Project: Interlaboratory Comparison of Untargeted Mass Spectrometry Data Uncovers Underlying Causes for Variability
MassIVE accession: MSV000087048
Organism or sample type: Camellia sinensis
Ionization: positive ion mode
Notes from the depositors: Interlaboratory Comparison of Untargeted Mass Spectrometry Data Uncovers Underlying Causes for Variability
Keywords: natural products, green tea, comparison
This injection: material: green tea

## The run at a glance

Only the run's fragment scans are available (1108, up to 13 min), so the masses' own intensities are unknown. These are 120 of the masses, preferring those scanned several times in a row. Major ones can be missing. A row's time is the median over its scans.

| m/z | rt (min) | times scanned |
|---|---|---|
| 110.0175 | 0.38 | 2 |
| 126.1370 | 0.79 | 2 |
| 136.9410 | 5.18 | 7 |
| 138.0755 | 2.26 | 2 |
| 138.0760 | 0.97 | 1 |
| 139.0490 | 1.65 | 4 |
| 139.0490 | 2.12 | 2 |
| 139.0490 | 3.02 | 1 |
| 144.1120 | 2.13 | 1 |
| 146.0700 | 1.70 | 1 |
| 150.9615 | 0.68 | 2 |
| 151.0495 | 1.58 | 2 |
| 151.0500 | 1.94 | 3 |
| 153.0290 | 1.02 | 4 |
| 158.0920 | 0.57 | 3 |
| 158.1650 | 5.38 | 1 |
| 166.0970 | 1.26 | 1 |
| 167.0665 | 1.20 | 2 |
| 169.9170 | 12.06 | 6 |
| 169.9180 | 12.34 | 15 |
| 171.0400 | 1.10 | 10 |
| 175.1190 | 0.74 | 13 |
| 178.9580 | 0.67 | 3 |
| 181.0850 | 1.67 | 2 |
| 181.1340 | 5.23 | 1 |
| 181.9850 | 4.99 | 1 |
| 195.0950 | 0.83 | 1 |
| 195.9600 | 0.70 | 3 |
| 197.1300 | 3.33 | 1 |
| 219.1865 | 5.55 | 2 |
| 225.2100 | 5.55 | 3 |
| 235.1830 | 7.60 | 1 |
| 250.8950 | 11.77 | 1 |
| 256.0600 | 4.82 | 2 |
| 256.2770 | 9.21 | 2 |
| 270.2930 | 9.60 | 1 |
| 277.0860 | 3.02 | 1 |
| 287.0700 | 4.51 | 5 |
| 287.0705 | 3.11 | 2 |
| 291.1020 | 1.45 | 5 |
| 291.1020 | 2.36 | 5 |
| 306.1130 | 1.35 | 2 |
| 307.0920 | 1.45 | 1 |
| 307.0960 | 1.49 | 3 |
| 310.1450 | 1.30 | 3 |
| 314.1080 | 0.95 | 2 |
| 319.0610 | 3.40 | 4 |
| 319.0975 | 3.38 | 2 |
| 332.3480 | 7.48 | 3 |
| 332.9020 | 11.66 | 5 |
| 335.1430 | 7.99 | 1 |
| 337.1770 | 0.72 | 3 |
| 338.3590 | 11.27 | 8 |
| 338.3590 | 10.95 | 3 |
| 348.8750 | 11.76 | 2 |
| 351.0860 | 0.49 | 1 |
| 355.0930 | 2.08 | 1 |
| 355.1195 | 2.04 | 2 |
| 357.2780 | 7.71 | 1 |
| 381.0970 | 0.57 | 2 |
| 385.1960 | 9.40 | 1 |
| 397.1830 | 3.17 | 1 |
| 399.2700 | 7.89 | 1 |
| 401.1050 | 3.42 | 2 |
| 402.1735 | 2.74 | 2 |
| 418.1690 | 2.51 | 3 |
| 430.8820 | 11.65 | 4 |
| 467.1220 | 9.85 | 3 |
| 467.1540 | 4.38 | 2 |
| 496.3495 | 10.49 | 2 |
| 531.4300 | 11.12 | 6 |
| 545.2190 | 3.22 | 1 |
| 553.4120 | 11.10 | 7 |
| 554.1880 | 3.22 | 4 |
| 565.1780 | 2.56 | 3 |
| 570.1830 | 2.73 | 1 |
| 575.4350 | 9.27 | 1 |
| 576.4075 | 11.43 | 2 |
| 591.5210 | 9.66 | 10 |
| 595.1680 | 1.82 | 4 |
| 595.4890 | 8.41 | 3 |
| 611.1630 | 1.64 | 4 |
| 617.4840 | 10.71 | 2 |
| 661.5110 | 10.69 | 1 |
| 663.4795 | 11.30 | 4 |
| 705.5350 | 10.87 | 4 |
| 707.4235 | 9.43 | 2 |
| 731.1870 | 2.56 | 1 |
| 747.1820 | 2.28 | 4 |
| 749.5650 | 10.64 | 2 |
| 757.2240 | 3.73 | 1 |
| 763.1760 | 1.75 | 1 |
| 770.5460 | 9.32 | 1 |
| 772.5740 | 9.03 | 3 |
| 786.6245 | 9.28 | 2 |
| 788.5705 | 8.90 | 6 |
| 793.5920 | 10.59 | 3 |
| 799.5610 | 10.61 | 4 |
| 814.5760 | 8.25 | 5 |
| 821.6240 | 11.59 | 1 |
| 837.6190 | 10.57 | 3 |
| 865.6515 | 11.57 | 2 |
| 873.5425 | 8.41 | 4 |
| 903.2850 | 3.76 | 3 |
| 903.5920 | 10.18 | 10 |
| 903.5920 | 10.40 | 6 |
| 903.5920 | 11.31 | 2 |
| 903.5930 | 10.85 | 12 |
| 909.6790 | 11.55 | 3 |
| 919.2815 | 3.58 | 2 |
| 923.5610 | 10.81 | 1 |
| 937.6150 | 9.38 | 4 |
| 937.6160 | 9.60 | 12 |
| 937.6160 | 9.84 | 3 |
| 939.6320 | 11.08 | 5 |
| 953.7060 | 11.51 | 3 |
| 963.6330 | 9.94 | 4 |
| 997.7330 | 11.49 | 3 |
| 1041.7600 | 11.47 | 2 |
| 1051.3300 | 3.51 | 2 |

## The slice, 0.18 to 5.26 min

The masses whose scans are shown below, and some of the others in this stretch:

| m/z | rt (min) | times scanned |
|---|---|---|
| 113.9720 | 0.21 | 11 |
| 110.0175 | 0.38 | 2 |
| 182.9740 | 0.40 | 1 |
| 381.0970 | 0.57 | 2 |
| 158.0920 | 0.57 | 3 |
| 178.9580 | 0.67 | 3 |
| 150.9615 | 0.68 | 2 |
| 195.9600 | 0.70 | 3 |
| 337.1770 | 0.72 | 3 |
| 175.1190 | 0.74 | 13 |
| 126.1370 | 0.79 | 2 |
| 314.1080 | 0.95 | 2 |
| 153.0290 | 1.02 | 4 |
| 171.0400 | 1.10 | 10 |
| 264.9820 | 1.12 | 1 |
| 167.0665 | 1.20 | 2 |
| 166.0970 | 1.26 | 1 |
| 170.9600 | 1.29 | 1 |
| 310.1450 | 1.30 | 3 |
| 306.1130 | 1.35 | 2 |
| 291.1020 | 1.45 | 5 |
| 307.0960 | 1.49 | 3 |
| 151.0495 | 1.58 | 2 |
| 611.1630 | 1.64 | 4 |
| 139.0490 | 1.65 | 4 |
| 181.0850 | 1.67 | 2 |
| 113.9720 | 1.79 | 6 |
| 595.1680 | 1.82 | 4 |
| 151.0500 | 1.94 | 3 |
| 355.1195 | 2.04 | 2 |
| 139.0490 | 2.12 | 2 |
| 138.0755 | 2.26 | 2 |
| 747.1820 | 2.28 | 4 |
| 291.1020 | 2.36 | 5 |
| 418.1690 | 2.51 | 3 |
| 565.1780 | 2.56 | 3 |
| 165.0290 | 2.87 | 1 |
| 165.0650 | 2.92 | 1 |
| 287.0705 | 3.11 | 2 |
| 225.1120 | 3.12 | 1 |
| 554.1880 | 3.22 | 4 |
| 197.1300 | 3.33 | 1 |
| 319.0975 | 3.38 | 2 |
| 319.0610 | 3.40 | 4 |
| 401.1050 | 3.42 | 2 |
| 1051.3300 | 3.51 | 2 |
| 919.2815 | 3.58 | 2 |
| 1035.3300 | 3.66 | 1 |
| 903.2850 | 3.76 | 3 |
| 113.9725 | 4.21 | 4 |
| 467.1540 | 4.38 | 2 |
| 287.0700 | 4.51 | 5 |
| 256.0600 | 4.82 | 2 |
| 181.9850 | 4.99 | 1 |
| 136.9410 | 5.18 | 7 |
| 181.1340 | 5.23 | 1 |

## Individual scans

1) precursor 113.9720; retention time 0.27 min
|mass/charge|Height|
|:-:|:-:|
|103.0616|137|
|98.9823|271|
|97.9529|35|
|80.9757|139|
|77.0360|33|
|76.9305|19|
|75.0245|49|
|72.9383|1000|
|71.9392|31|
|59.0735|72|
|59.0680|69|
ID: Reads as inorganic or metal-containing ion. (p = 0.80)

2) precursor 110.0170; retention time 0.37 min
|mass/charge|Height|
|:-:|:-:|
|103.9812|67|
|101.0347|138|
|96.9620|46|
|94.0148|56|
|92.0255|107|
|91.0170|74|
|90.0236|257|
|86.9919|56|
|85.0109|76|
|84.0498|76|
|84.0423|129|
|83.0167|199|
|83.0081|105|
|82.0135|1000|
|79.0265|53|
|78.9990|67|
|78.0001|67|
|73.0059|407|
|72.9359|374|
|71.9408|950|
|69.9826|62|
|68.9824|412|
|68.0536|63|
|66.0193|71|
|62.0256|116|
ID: Reads as inorganic or metal-containing ion. A better scan would help confirm this. (p = 0.78)

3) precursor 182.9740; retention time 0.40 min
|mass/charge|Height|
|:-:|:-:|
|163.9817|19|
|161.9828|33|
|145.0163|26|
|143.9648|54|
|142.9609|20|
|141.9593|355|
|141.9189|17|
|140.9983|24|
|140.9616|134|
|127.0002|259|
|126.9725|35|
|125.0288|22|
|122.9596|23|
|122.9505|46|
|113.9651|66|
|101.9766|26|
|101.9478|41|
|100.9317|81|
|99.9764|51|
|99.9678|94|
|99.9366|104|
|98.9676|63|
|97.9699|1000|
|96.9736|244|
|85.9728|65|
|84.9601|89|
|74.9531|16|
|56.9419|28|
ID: Reads as inorganic or metal-containing ion. (p = 0.80)

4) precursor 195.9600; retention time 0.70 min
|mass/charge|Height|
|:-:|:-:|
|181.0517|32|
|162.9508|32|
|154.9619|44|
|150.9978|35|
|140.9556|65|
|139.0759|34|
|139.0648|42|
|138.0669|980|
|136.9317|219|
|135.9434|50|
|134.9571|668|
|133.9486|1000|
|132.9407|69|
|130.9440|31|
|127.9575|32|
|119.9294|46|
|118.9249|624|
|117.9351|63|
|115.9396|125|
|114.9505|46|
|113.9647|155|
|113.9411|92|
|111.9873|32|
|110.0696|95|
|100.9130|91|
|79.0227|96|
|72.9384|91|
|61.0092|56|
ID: Reads as inorganic or metal-containing ion. (p = 0.80)

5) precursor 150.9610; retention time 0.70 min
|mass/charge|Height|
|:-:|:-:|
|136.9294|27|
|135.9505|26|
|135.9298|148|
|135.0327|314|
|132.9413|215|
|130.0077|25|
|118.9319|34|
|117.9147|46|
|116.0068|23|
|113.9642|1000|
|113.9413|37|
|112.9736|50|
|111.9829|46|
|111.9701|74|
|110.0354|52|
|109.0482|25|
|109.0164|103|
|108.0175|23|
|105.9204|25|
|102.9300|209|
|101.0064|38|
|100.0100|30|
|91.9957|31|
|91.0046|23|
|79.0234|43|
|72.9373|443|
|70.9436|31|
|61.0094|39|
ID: Reads as inorganic or metal-containing ion. (p = 0.80)

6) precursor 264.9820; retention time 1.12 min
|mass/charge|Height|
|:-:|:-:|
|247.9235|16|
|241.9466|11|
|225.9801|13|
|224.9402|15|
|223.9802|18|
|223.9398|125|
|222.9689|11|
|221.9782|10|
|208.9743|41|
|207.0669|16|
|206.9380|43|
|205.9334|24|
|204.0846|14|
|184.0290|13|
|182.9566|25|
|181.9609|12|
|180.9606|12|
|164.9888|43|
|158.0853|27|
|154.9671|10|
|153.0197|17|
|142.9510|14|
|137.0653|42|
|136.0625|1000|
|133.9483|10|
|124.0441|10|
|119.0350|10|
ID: Reads as inorganic or metal-containing ion. (p = 0.80)

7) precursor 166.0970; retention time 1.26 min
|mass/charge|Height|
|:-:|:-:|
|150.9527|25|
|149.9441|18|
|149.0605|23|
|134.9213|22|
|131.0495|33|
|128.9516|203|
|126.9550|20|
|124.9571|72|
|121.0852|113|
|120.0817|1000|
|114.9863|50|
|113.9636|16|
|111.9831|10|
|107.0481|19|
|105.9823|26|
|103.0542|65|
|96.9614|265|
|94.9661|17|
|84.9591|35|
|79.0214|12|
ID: Tentative composition C8H12N3O+. A better scan would help confirm this.

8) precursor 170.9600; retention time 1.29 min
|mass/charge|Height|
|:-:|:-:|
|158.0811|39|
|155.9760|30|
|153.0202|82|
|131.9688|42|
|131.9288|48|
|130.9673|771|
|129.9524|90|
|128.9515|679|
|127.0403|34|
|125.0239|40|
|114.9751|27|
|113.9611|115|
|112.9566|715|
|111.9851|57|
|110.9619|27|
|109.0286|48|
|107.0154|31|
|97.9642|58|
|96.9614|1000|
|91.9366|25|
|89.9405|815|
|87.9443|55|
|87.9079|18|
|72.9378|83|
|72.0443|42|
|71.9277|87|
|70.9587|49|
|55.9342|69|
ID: Reads as inorganic or metal-containing ion. (p = 0.80)

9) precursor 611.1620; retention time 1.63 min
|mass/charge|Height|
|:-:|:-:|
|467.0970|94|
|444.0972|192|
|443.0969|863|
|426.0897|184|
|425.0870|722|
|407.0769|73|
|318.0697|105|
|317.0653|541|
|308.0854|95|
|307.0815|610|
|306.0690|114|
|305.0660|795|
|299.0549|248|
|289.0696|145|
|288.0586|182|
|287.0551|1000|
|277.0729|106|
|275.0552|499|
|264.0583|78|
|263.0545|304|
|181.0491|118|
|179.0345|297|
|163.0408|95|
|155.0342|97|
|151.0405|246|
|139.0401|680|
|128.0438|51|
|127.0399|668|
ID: Ion formula C27H31O16+; adduct and structure open. A better scan would help confirm this. (p = 0.91).
Peaks:
- 127.0399 C6H7O3+
- 139.0401 C7H7O3+
- 151.0405 C8H7O3+
- 155.0342 C7H7O4+
- 179.0345 C9H7O4+
- 181.0491 C9H9O4+
- 263.0545 C13H11O6+
- 275.0552 C14H11O6+
- 277.0729 C14H13O6+
- 287.0551 C15H11O6+
- 289.0696 C15H13O6+
- 299.0549 C16H11O6+
- 305.0660 C15H13O7+
- 307.0815 C15H15O7+
- 317.0653 C16H13O7+
- 443.0969 C22H19O10+
- 467.0970 C24H19O10+

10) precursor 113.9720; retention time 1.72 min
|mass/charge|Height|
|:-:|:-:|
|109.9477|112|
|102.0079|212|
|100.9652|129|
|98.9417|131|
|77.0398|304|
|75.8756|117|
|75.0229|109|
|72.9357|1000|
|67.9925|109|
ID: Reads as inorganic or metal-containing ion. A better scan would help confirm this. (p = 0.78)

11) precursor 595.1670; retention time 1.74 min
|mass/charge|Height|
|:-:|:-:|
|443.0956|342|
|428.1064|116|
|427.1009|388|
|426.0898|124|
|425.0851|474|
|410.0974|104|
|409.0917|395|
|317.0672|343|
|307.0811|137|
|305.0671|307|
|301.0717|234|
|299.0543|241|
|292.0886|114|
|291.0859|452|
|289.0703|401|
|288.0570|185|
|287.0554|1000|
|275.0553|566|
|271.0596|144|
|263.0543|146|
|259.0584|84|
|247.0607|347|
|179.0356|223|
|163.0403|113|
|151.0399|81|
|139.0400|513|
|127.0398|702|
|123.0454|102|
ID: [M]+ of C27H31O15; a weak lead is Cyanidin-3-O-rutinoside, CC1OC(OCC2OC(Oc3cc4c(O)cc(O)cc4[o+]c3-c3ccc(O)c(O)c3)C(O)C(O)C2O)C(O)C(O)C1O or something close to it. (p = 0.55).
Candidates, with the chance of each:
- Cyanidin-3-O-rutinoside, CC1OC(OCC2OC(Oc3cc4c(O)cc(O)cc4[o+]c3-c3ccc(O)c(O)c3)C(O)C(O)C2O)C(O)C(O)C1O as [M]+: 34%
- kaempfenol-3-rham(4)-gluc, CC1OC(OC2C(CO)OC(Oc3c(-c4ccc(O)cc4)oc4cc(O)cc(O)c4c3=O)C(O)C2O)C(O)C(O)C1O as [M+H]+: 4%
- CC1OC(OC2C(Oc3c(-c4ccc(O)c(O)c4)oc4cccc(O)c4c3=O)OC(CO)C(O)C2O)C(O)C(O)C1O as [M+H]+: 3%
- none of these: 59%
Peaks:
- 123.0454 C7H7O2+
- 127.0398 C6H7O3+
- 139.0400 C7H7O3+
- 151.0399 C8H7O3+
- 163.0403 C9H7O3+
- 179.0356 C9H7O4+
- 247.0607 C13H11O5+
- 259.0584 C14H11O5+
- 263.0543 C13H11O6+
- 271.0596 C15H11O5+
- 275.0553 C14H11O6+
- 287.0554 C15H11O6+
- 289.0703 C15H13O6+
- 291.0859 C15H15O6+
- 299.0543 C16H11O6+
- 301.0717 C16H13O6+
- 305.0671 C15H13O7+
- 307.0811 C15H15O7+
- 317.0672 C16H13O7+
- 427.1009 C22H19O9+
- 443.0956 C22H19O10+

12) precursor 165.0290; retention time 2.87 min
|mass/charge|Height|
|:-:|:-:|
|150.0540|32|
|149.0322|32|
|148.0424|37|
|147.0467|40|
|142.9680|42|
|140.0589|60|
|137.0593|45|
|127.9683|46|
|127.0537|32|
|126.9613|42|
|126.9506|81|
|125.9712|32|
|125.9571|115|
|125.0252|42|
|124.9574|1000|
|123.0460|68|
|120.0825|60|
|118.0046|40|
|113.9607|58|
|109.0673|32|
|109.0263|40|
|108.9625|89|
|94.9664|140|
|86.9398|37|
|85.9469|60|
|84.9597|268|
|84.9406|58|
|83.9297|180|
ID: Reads as inorganic or metal-containing ion. (p = 0.80)

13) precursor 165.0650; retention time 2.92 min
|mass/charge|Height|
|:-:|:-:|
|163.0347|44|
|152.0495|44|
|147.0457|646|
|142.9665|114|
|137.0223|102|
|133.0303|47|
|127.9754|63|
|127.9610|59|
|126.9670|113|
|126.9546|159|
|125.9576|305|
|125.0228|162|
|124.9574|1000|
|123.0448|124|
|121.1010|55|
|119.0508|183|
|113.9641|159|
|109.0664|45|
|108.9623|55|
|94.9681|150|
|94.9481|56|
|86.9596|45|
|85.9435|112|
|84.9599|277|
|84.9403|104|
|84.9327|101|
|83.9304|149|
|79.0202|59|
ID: Reads as inorganic or metal-containing ion. A better scan would help confirm this. (p = 0.72)

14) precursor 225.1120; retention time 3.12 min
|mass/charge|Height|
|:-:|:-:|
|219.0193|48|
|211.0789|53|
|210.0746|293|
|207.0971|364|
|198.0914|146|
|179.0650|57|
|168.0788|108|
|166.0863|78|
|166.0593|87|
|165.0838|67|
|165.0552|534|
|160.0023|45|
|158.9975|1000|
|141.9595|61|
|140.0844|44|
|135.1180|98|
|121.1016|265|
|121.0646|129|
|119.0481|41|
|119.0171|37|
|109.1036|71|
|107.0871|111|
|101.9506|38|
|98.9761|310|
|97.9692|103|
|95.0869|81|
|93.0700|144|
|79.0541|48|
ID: C12H17O4+; most likely C12H16O4 as [M+H]+. No structure assigned.

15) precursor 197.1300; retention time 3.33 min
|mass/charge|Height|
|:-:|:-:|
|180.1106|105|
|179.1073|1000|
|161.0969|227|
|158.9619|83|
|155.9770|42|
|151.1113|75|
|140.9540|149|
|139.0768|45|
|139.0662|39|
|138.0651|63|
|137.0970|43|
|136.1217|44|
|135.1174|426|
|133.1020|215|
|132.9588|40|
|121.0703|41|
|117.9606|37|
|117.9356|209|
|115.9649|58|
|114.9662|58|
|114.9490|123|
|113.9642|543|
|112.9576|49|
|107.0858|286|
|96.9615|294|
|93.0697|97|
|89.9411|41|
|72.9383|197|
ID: Ion formula C10H17N2O2+; adduct and structure open. This ion alone may not settle the call. Some main peaks are unassigned, so the spectrum may be mixed.

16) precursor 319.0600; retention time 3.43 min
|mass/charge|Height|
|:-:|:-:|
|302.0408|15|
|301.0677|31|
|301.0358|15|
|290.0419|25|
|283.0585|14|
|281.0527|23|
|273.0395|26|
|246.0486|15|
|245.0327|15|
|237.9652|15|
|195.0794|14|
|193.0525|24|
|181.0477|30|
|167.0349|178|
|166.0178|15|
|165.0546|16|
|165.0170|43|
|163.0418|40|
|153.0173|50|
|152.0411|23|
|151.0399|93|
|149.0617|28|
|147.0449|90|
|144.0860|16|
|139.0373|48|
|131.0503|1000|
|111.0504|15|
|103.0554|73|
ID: Likely calcium adduct ion: CaC13H15N2O5+. (p = 0.53)

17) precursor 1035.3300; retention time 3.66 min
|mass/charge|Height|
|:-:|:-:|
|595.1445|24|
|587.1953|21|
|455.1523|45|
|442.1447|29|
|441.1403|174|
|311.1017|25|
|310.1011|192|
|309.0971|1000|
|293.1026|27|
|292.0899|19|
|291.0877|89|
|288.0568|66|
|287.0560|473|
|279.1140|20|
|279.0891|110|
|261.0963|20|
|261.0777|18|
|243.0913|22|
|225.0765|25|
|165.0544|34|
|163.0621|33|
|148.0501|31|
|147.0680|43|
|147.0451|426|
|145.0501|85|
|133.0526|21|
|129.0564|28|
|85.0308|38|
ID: Tentative composition C48H59O25+. (p = 0.65).
Peaks:
- 145.0501 C6H9O4+
- 147.0451 C9H7O2+
- 279.0891 C14H15O6+
- 287.0560 C15H11O6+
- 291.0877 C15H15O6+
- 309.0971 C15H17O7+
- 441.1403 C20H25O11+

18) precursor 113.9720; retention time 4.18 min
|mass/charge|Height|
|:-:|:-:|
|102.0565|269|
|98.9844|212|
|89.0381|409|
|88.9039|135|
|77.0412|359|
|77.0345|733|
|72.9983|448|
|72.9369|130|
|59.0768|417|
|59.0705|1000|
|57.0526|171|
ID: Reads as inorganic or metal-containing ion. A better scan would help confirm this. (p = 0.78)

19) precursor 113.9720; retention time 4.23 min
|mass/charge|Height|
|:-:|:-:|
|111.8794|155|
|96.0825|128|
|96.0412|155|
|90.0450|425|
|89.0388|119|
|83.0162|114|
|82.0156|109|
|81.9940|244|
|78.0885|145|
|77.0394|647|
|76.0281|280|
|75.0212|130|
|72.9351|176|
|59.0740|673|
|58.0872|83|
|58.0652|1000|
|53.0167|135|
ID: Reads as inorganic or metal-containing ion. A better scan would help confirm this. (p = 0.78)

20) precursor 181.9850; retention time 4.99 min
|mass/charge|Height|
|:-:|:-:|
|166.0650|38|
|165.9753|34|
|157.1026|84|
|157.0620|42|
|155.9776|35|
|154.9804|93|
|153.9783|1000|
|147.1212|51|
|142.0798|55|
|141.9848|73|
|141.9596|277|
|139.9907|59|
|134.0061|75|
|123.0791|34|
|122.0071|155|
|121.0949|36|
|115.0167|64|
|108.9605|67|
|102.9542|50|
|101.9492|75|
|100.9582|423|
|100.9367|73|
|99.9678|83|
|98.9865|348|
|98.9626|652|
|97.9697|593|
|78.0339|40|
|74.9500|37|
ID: Reads as inorganic or metal-containing ion. (p = 0.80)

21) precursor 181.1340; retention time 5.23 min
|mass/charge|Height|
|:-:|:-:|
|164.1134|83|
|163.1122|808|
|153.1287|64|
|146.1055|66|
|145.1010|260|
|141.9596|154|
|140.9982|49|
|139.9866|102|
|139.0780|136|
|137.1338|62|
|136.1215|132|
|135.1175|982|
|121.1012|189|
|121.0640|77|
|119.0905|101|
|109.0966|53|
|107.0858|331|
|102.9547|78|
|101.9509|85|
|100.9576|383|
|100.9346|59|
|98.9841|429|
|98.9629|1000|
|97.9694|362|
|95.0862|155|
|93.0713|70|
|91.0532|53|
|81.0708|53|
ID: Tentative composition C10H17N2O+. This ion alone may not settle the call.

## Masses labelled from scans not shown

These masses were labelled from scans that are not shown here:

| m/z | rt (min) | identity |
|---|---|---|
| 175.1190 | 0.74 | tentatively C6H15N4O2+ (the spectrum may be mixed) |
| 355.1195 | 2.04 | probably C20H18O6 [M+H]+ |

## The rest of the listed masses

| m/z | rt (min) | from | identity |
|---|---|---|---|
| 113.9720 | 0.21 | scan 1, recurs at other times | probably an inorganic or metal-containing ion (perhaps background, or a peak's tail) |
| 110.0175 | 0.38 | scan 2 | probably an inorganic or metal-containing ion |
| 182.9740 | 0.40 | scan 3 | probably an inorganic or metal-containing ion |
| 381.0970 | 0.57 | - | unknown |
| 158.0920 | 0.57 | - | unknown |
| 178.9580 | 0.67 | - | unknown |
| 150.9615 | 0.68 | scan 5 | probably an inorganic or metal-containing ion |
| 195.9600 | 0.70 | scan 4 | probably an inorganic or metal-containing ion |
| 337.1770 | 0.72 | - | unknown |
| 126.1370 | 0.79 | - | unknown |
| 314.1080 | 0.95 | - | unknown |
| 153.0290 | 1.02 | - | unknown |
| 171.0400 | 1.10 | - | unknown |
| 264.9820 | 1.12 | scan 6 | probably an inorganic or metal-containing ion |
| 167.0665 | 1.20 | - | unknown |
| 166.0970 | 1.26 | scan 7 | tentatively C8H12N3O+ |
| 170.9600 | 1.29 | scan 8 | probably an inorganic or metal-containing ion |
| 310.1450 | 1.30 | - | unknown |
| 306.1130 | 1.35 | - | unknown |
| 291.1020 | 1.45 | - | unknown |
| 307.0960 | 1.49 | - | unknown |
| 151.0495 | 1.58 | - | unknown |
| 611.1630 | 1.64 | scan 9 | probably C27H31O16+ |
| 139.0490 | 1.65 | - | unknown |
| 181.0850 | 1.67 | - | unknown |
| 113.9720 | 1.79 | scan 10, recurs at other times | probably an inorganic or metal-containing ion (perhaps background, or a peak's tail) |
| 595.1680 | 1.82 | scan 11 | tentatively Cyanidin-3-O-rutinoside or an isomer, C27H31O15 [M]+ |
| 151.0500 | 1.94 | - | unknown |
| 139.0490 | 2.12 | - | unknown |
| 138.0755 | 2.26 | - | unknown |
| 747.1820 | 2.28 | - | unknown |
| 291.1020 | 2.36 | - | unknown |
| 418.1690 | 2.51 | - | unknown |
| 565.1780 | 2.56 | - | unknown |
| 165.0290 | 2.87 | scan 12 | probably an inorganic or metal-containing ion |
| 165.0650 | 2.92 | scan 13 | probably an inorganic or metal-containing ion |
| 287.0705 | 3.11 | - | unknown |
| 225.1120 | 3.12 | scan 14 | probably C12H16O4 [M+H]+ |
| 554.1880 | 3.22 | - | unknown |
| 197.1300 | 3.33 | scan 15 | probably C10H17N2O2+ (the spectrum may be mixed) |
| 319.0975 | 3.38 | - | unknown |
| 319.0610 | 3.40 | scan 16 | probably a calcium adduct ion |
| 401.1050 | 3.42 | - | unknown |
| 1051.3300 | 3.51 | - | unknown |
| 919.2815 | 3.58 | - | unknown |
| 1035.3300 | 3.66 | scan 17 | tentatively C48H59O25+ |
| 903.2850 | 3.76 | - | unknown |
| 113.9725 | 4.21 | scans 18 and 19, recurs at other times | probably an inorganic or metal-containing ion (perhaps background, or a peak's tail) |
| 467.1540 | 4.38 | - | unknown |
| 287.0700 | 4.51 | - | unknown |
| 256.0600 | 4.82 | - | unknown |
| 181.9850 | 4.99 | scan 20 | probably an inorganic or metal-containing ion |
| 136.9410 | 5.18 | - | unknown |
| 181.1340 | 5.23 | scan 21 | tentatively C10H17N2O+ |